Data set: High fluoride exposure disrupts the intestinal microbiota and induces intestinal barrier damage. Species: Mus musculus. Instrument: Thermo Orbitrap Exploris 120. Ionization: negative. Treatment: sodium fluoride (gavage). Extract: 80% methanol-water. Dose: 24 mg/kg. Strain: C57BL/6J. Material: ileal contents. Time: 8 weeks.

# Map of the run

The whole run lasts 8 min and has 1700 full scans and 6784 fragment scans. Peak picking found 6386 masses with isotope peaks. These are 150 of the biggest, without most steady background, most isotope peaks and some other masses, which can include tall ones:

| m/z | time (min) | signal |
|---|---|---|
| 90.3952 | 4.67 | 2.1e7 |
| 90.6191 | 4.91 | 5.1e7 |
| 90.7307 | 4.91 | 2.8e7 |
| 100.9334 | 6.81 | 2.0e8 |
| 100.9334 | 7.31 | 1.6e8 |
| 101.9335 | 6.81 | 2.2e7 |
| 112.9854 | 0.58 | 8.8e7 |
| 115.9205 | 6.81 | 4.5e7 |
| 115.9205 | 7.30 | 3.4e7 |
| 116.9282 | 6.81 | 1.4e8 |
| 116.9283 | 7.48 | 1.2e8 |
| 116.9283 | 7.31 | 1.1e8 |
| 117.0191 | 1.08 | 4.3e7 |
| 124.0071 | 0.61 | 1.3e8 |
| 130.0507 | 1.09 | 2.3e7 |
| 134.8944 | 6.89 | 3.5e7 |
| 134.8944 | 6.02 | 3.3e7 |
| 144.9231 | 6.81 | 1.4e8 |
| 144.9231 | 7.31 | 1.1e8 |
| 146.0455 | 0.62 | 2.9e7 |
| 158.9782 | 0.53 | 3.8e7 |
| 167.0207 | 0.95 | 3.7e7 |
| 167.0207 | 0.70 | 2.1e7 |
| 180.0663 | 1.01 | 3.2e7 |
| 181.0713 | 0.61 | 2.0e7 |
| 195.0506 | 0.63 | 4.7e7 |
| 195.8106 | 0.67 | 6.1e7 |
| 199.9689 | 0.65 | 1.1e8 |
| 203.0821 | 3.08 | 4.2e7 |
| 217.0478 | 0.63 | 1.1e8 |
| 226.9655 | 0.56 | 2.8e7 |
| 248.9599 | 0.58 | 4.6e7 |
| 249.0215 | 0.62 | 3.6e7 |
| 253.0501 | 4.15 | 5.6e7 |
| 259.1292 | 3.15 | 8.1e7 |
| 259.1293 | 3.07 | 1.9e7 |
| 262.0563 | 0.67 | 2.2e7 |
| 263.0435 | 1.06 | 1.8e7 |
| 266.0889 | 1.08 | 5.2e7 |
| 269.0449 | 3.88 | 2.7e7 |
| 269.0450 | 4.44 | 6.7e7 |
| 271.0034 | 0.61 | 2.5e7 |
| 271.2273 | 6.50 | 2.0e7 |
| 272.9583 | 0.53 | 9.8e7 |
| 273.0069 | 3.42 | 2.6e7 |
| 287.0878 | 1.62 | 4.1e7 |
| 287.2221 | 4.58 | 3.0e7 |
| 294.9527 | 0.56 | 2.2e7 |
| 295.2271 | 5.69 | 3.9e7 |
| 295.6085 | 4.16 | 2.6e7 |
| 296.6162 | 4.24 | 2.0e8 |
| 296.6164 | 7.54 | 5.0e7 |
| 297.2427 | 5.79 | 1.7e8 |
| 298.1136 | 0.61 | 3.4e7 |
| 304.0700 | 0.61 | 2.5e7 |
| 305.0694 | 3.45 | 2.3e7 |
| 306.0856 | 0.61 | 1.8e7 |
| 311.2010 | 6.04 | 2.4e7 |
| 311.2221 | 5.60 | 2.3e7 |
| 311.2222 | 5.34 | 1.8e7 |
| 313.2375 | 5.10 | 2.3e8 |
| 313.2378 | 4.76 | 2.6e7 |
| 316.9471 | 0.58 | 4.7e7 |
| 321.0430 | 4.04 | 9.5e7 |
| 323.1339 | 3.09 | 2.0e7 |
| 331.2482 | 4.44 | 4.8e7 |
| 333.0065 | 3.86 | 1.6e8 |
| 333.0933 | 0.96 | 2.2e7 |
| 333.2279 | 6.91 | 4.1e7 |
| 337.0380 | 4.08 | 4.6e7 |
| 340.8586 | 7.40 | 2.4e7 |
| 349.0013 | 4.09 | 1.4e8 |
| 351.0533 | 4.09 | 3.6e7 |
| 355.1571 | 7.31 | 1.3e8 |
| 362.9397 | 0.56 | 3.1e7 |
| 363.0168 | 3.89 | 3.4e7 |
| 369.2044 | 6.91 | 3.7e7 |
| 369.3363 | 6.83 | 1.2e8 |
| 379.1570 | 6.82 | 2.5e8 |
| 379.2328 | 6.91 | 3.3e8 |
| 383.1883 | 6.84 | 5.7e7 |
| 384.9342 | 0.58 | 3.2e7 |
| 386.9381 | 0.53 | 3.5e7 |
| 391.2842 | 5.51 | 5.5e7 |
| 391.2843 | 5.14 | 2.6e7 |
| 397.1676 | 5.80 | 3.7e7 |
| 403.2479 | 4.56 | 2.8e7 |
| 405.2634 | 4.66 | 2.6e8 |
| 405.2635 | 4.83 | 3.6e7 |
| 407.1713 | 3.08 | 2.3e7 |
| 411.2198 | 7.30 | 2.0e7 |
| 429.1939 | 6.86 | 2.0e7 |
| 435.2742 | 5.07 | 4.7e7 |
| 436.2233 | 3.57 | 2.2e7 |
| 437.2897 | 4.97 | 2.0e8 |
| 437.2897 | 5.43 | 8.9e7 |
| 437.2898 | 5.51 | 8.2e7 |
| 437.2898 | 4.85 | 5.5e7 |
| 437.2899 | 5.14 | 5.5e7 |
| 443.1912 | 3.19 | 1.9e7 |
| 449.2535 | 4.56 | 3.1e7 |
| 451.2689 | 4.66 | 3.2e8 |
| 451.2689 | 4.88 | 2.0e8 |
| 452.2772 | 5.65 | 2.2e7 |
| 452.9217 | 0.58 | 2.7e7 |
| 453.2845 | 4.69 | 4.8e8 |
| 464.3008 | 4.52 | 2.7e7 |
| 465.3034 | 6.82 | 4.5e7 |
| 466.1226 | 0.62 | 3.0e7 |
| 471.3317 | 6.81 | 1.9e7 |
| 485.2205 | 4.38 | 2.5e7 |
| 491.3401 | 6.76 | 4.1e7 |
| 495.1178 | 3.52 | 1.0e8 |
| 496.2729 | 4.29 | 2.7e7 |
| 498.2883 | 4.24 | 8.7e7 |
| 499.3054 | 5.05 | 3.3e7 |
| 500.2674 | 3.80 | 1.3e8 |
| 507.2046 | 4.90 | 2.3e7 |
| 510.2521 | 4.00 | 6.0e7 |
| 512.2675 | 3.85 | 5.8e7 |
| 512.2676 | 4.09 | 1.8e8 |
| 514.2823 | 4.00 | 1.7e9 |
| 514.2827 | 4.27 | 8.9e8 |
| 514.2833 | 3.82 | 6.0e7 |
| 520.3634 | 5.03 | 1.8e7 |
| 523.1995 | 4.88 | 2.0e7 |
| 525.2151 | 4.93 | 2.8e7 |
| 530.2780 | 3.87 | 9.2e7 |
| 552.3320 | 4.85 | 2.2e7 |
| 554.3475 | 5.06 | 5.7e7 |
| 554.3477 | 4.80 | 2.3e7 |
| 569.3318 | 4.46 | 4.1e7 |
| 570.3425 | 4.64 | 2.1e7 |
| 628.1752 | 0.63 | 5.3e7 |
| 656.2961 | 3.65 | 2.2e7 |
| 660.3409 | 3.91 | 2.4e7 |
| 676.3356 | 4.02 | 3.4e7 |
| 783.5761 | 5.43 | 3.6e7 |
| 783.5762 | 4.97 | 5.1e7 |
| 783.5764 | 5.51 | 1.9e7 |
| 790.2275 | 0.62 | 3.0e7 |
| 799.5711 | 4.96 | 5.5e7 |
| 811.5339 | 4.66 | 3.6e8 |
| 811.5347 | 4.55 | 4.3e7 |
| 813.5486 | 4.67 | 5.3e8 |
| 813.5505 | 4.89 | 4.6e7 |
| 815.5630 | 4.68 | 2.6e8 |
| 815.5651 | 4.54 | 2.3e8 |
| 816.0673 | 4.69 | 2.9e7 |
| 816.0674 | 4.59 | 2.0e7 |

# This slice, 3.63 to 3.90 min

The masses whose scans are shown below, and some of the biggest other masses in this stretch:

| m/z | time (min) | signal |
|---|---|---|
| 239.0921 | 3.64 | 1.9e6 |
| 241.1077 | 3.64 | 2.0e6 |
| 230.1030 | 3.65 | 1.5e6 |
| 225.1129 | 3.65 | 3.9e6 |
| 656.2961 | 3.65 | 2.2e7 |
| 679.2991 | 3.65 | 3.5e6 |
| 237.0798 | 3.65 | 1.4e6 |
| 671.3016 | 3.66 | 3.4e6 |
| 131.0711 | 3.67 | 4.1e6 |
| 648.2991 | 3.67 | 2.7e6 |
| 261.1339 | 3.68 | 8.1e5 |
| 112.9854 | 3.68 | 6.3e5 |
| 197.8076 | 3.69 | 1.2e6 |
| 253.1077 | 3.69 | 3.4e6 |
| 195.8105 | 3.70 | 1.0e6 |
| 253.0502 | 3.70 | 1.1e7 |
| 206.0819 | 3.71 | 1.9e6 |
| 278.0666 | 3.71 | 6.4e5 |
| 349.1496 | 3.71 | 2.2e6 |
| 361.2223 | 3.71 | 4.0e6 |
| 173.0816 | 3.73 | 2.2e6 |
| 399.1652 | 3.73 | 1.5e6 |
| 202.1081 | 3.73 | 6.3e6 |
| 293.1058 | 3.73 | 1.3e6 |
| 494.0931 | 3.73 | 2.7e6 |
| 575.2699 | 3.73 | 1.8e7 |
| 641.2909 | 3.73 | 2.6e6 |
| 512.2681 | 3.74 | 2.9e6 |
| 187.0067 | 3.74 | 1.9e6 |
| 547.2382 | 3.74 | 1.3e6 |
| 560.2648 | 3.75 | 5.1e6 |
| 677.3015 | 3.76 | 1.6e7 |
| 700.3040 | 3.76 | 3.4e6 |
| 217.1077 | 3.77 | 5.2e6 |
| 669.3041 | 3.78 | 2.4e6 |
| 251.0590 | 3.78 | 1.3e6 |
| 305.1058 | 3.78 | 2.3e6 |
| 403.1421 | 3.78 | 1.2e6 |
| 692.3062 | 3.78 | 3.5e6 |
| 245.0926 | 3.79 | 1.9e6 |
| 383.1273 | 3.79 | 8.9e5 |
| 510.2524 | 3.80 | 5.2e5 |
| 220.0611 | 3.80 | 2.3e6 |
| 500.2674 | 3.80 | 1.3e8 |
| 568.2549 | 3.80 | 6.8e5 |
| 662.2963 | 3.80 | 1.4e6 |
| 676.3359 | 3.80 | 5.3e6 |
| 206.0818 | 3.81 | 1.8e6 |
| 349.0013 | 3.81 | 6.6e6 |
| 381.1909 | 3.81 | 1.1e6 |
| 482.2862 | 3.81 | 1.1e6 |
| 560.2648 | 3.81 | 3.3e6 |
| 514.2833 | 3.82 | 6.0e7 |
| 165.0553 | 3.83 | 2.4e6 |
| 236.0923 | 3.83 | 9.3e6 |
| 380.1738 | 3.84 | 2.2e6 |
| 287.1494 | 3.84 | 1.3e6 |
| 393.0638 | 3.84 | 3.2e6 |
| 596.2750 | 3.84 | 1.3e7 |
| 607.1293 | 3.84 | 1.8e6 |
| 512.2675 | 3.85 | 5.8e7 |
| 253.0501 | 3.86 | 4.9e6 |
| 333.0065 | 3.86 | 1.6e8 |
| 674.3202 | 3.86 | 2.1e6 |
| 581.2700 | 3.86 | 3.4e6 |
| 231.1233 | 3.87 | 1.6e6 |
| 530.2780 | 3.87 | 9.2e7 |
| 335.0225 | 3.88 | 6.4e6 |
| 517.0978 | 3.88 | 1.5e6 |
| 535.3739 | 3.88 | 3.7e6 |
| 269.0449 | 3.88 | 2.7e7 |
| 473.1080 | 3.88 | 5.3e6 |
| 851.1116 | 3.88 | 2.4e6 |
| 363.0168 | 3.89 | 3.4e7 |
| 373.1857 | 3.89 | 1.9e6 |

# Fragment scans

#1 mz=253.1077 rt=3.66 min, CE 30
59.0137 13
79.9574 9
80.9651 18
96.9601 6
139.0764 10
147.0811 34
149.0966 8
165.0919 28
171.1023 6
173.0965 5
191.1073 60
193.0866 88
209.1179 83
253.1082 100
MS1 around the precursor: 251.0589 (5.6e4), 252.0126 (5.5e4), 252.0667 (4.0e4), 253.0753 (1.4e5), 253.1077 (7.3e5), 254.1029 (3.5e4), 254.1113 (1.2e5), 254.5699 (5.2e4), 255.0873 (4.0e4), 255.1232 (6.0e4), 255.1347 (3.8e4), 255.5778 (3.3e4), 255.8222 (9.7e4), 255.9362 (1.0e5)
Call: The ion is C13H17O5-.

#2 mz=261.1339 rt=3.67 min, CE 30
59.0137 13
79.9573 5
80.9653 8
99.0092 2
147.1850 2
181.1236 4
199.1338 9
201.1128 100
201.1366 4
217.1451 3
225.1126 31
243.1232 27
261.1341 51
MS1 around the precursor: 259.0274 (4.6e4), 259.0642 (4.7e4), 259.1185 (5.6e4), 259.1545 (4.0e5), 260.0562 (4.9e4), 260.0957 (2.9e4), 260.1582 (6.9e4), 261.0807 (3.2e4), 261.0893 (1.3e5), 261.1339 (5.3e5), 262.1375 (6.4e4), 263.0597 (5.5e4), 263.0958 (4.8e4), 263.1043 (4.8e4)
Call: The ion is C12H21O6-.

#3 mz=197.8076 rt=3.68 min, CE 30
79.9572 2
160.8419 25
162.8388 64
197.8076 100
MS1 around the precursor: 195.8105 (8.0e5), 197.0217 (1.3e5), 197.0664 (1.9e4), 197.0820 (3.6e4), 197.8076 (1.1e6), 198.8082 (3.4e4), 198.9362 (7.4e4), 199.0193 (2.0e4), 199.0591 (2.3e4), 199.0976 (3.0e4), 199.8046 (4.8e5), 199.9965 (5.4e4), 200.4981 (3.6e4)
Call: Reads as inorganic or metal-containing ion. This scan alone may not settle the call.

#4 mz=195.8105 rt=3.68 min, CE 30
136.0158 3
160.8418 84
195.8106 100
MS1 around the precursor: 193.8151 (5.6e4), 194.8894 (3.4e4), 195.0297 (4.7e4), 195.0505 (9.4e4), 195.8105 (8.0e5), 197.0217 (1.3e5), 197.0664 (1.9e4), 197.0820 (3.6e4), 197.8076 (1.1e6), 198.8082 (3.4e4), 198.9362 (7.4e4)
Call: Reads as inorganic or metal-containing ion.

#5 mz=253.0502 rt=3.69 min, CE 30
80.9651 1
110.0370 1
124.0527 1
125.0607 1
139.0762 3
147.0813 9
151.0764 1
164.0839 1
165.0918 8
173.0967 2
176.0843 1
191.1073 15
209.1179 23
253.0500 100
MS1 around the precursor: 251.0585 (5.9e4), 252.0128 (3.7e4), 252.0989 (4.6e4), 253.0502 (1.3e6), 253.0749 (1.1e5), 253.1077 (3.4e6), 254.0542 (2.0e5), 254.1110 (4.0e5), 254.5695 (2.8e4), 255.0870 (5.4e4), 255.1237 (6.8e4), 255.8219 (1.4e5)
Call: Reads as inorganic or metal-containing ion. This scan alone may not settle the call. The spectrum may be mixed.

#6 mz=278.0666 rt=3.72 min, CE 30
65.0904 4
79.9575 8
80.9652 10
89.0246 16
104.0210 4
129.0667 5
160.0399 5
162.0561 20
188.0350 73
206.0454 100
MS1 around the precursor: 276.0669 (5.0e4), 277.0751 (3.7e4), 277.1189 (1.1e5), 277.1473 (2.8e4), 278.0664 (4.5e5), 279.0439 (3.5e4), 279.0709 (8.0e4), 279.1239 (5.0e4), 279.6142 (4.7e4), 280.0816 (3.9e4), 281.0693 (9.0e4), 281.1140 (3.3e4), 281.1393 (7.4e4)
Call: C13H12NO6-; most likely C13H13NO6 as [M-H]-. No structure assigned.

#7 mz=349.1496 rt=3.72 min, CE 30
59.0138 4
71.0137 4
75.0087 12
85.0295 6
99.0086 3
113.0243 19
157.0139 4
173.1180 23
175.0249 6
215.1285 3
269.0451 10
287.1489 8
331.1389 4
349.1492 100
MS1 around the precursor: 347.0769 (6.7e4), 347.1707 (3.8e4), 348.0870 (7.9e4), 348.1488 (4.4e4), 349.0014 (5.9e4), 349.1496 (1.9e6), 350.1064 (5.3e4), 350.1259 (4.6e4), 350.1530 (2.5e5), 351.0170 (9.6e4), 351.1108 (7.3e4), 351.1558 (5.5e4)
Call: The ion is C15H25O9-.

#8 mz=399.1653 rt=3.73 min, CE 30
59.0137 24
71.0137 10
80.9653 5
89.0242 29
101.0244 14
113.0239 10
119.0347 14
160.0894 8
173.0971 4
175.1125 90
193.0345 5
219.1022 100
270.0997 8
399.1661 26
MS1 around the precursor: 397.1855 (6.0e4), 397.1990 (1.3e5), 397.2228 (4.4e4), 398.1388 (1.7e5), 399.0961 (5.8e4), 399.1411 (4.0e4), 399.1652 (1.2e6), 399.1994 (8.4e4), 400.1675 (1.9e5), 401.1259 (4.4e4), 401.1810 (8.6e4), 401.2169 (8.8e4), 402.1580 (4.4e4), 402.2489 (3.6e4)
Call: C19H27O9-; most likely C19H28O9 as [M-H]-. No structure assigned.
Ranked candidates for C19H28O9 [M-H]-:
  Hexose +, CC1=CC(=O)CC(C)(C)C1(O)C=CC(=O)COC1OC(CO)C(O)C(O)C1O (10%)
  other (90%)

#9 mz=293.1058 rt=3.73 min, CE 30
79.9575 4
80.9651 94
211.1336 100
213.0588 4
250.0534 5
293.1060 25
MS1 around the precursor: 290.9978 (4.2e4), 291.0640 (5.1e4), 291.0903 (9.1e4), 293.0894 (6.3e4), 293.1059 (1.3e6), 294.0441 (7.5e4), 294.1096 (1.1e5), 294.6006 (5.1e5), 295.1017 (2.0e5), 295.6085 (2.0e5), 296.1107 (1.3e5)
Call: Tentative composition C12H21O6S-.

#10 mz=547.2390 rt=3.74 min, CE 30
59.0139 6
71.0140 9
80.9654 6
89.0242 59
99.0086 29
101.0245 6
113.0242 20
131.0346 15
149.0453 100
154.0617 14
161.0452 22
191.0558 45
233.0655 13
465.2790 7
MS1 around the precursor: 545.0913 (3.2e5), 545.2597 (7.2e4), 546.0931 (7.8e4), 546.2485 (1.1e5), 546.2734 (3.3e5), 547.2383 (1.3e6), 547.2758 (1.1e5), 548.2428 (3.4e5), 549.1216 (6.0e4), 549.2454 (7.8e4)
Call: C25H39O13-; most likely C24H38O11 as [M+HCOO]-. No structure assigned.
Ranked candidates for C24H38O11 [M+HCOO]-:
  CC(=O)C=CC1=C(C)CC(OC2OC(COC3OCC(O)(CO)C3O)C(O)C(O)C2O)CC1(C)C (10%)
  CC1=CC(=O)CC(C)(C)C1C=CC(C)OC1OC(CO)C(O)C(O)C1OC1OCC(O)(CO)C1O (4%)
  other (86%)

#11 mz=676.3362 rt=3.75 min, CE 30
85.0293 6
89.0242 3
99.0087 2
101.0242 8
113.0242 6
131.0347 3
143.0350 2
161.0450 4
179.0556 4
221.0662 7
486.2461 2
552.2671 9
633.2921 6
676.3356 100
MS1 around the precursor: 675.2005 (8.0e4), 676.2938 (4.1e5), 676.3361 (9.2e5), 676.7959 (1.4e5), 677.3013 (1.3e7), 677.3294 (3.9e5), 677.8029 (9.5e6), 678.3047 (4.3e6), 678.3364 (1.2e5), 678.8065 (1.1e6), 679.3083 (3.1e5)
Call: Not annotated.

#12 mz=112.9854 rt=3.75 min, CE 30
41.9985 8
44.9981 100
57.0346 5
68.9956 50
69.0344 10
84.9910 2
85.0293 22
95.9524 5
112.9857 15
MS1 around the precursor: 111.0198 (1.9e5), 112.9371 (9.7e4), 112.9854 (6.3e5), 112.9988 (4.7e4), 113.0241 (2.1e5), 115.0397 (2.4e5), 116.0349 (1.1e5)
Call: Losses from the precursor: CO2 to 68.9956. C2F3O2-; most likely C2HF3O2 as [M-H]-. No structure assigned. Some main peaks are unassigned, so the spectrum may be mixed.

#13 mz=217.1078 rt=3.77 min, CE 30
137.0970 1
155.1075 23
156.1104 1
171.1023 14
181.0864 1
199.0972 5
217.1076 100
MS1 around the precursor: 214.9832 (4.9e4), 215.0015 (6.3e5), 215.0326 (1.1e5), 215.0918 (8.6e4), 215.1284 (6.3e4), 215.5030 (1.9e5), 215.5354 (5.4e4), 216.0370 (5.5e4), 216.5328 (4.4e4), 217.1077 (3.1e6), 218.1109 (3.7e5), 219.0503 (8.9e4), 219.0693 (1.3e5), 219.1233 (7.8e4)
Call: The ion is C10H17O5-.

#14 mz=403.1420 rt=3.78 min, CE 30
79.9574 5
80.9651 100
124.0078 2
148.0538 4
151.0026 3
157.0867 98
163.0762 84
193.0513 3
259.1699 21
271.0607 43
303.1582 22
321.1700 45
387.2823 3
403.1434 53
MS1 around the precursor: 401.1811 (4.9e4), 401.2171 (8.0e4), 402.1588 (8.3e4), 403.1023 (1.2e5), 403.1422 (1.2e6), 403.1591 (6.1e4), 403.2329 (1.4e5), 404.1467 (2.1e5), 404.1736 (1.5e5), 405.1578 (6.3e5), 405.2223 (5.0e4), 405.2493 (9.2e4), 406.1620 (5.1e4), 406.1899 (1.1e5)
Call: Ranked ion formulas (unconfirmed): C18H27O8S- 0.21.

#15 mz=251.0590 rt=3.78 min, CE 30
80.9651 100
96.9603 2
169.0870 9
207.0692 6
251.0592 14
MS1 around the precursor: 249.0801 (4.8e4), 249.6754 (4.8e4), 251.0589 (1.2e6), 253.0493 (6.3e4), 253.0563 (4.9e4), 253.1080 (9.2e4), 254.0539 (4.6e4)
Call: C9H15O6S-; most likely C9H16O6S as [M-H]-. No structure assigned.

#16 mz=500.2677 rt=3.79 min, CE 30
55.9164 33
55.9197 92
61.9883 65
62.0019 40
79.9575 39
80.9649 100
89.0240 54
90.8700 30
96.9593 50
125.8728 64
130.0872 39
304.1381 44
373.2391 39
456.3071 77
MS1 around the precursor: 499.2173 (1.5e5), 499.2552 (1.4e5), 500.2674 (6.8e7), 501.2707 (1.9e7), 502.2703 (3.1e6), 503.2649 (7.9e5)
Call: Tentative composition C25H42NO7S-.

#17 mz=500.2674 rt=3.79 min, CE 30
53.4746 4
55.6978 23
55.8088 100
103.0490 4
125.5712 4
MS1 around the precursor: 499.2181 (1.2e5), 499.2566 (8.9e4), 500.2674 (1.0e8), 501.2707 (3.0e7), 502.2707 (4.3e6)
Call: Tentative composition C25H42NO7S-. This scan alone may not settle the call. Some main peaks are unassigned, so the spectrum may be mixed.

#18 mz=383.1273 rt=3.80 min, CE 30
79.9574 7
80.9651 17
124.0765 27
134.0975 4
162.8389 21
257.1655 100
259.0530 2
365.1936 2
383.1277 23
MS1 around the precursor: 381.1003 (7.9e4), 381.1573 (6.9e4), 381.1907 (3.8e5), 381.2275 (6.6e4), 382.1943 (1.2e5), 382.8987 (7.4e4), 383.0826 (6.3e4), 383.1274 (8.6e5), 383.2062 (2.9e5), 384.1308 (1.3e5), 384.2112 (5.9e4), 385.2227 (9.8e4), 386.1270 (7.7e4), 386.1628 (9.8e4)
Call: Ranked ion formulas (unconfirmed): C17H23N2O6S- 0.72. If right, neutral C17H24N2O6S, [M-H]-.

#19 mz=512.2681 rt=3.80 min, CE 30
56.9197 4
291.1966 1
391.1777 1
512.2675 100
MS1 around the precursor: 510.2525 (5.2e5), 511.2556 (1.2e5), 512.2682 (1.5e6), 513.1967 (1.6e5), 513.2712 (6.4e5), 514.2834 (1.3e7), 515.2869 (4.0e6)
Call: Tentative composition C26H42NO7S-. Another ion of the same compound would help confirm this.

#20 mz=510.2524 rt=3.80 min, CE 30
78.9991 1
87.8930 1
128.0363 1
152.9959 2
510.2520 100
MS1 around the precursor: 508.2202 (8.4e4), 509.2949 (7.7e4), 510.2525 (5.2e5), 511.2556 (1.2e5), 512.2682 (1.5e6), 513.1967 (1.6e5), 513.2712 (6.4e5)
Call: Tentative composition C26H40NO7S-. Another ion of the same compound would help confirm this.

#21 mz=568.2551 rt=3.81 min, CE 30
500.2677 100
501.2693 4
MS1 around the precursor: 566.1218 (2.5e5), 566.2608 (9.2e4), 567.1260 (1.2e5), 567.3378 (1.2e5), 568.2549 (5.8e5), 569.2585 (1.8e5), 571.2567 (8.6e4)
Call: Tentative composition C26H43NNaO9S-. Another ion of the same compound would help confirm this.

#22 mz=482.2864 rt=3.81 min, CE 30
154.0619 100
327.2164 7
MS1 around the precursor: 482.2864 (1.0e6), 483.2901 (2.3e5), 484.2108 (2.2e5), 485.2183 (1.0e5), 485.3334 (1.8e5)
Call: Tentative composition C24H40N3O7-.

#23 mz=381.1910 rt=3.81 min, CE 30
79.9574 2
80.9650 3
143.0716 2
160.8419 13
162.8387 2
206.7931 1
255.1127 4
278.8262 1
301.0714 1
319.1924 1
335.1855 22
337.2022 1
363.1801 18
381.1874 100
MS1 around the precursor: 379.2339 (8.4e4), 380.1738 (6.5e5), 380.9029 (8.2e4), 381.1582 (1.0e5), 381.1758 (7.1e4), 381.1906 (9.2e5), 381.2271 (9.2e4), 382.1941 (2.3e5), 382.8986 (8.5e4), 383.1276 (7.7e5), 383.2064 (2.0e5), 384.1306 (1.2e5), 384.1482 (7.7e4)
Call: Losses from the precursor: H2O to 363.1801, CH2O2 to 335.1855.

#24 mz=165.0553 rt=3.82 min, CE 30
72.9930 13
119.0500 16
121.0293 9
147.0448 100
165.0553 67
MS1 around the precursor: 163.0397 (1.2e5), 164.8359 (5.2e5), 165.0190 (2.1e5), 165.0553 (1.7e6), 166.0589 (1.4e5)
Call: Level 2: 3-phenyllactic acid | C9H10O3 | [M-H]- | c1cccc(CC(O)C(=O)O)c1 Ambiguous: Tropic acid (O=C(O)C(CO)c1ccccc1) fits too. Belongs to Phenylpropanoids and polyketides / Phenylpropanoic acids.

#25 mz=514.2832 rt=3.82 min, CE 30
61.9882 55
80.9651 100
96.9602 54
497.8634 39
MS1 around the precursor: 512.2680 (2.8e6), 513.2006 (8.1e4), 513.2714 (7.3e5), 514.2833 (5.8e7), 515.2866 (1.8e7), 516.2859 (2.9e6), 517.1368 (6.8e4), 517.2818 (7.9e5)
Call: Tentative composition C26H44NO7S-.

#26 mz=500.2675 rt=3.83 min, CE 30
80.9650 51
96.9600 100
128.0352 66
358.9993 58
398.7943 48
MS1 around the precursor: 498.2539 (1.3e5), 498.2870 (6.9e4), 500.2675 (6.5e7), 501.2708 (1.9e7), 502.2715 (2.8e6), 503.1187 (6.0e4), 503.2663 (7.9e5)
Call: Comes out with scan 25, and together they fit one molecule, C24H41NO5S, as [M+CH3COO]- there and [M+HCOO]- here. The ion is then C25H42NO7S-.

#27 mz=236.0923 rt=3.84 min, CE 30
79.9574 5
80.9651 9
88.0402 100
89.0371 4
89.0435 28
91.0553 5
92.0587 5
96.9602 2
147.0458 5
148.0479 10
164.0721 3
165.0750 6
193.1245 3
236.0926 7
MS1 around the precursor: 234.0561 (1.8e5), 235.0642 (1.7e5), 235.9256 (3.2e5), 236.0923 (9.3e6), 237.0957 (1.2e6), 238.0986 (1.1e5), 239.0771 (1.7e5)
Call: Tentatively N-lactoyl-phenylalanine, CC(O)C(=O)NC(Cc1ccccc1)C(=O)O or a related isomer (C12H15NO4, [M-H]-). Likely class: Carboxylic acids and derivatives. This scan alone may not settle the call.
Ranked candidates for C12H15NO4 [M-H]-:
  N-lactoyl-phenylalanine, CC(O)C(=O)NC(Cc1ccccc1)C(=O)O (44%)
  1-carboxyethylphenylalanine, CC(NC(Cc1ccccc1)C(=O)O)C(=O)O (10%)
  2-[(2-methoxyacetyl)amino]-3-phenylpropanoic acid, COCC(=O)NC(Cc1ccccc1)C(=O)O (3%)
  other (43%)

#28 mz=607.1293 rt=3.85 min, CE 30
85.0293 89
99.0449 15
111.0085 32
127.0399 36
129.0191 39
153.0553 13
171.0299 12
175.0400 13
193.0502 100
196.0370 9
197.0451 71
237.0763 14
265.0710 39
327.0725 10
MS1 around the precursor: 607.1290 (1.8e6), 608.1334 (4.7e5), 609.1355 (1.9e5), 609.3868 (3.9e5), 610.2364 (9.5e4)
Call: C27H27O16-; most likely C27H28O16 as [M-H]-. No structure assigned.

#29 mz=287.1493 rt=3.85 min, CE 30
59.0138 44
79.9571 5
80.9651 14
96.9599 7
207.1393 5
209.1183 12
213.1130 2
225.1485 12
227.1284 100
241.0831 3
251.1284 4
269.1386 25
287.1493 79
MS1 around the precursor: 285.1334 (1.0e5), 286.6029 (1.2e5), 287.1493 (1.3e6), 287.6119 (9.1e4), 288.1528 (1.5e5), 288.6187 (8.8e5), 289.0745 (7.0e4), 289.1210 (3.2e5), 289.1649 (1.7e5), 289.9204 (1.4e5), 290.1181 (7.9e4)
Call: The ion is C14H23O6-.

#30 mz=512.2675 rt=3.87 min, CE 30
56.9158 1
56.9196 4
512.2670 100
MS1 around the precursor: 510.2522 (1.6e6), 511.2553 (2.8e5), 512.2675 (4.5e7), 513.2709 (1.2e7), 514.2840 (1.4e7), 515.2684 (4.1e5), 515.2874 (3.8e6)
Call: Tentative composition C26H42NO7S-. Another ion of the same compound would help confirm this.

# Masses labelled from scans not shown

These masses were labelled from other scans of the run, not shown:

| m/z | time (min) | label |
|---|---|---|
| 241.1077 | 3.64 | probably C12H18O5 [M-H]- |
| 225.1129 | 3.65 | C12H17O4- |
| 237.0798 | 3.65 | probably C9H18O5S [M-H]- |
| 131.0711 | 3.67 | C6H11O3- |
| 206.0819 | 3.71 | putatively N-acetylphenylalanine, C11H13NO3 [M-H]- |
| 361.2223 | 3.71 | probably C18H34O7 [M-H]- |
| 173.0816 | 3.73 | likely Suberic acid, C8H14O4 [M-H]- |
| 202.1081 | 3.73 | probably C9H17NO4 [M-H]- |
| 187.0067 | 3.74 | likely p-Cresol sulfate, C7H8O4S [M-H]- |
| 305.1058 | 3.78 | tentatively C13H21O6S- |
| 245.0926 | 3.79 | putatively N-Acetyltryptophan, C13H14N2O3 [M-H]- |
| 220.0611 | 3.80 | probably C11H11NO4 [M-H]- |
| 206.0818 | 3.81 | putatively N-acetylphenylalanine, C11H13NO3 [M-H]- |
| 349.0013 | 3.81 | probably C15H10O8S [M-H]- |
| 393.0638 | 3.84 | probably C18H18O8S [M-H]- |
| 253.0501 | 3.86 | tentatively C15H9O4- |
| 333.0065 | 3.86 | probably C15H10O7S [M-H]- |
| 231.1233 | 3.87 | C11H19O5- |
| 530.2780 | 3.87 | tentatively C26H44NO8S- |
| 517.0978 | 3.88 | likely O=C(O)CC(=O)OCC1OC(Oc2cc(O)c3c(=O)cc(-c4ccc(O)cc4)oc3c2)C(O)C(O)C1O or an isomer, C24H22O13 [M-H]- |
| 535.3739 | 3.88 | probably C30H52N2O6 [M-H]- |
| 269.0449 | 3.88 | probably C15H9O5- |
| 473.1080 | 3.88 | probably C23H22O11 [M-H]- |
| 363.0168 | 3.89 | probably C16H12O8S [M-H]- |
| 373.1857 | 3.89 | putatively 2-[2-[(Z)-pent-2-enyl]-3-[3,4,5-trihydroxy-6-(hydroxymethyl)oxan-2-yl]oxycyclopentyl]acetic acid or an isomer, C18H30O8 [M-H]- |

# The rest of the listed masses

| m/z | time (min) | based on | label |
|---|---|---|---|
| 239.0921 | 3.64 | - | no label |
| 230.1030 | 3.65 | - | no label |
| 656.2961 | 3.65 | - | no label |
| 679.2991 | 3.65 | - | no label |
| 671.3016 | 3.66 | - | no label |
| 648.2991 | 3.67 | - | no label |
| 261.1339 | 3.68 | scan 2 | C12H21O6- |
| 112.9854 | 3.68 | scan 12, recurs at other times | probably C2HF3O2 [M-H]- (the spectrum may be mixed) (perhaps background, or a peak's tail) |
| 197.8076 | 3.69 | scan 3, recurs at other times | probably an inorganic or metal-containing ion (perhaps background, or a peak's tail) |
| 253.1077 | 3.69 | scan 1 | C13H17O5- |
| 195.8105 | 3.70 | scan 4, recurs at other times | probably an inorganic or metal-containing ion (perhaps background, or a peak's tail) |
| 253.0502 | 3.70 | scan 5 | probably an inorganic or metal-containing ion |
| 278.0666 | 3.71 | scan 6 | probably C13H13NO6 [M-H]- |
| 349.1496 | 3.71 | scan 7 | C15H25O9- |
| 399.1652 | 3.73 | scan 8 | probably C19H28O9 [M-H]- |
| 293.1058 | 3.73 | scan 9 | tentatively C12H21O6S- |
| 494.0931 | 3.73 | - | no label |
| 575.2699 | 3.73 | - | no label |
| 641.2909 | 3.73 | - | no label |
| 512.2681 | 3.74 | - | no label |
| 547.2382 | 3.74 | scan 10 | probably C24H38O11 [M+HCOO]- |
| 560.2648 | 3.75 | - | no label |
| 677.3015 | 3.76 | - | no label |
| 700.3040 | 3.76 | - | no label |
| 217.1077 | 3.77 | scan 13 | C10H17O5- |
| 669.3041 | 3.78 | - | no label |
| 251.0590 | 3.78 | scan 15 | probably C9H16O6S [M-H]- |
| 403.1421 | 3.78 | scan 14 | no label |
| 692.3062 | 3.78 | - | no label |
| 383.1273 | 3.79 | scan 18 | no label |
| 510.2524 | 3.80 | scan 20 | tentatively C26H40NO7S- |
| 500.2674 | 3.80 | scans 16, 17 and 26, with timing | probably [M+HCOO]- of the molecule that gives 514.2833 (tentatively C24H41NO5S) |
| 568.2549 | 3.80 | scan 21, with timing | tentatively C26H43NNaO9S-, though it may just be [M+CF3COO]- of the molecule that gives 514.2833 (tentatively C24H41NO5S) |
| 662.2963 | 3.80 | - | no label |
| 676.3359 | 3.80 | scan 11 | no label |
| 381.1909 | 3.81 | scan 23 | no label |
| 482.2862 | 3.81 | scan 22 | tentatively C24H40N3O7- |
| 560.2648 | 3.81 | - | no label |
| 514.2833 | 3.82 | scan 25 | tentatively C26H44NO7S-, which with 500.2674 fits [M+CH3COO]- of C24H41NO5S |
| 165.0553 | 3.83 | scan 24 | putatively 3-phenyllactic acid or an isomer, C9H10O3 [M-H]- |
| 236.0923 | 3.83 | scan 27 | tentatively N-lactoyl-phenylalanine or an isomer, C12H15NO4 [M-H]- |
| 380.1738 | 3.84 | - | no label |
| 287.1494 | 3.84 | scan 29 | C14H23O6- |
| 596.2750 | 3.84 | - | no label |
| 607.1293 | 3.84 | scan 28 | probably C27H28O16 [M-H]- |
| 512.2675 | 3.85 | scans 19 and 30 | tentatively C26H42NO7S- |
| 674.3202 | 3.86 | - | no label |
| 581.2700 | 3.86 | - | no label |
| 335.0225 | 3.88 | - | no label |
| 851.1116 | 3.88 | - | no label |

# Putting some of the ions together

- At 3.82 min, 2 masses probably come from one molecule, C24H41NO5S: 514.2833 [M+CH3COO]- and 500.2674 [M+HCOO]-.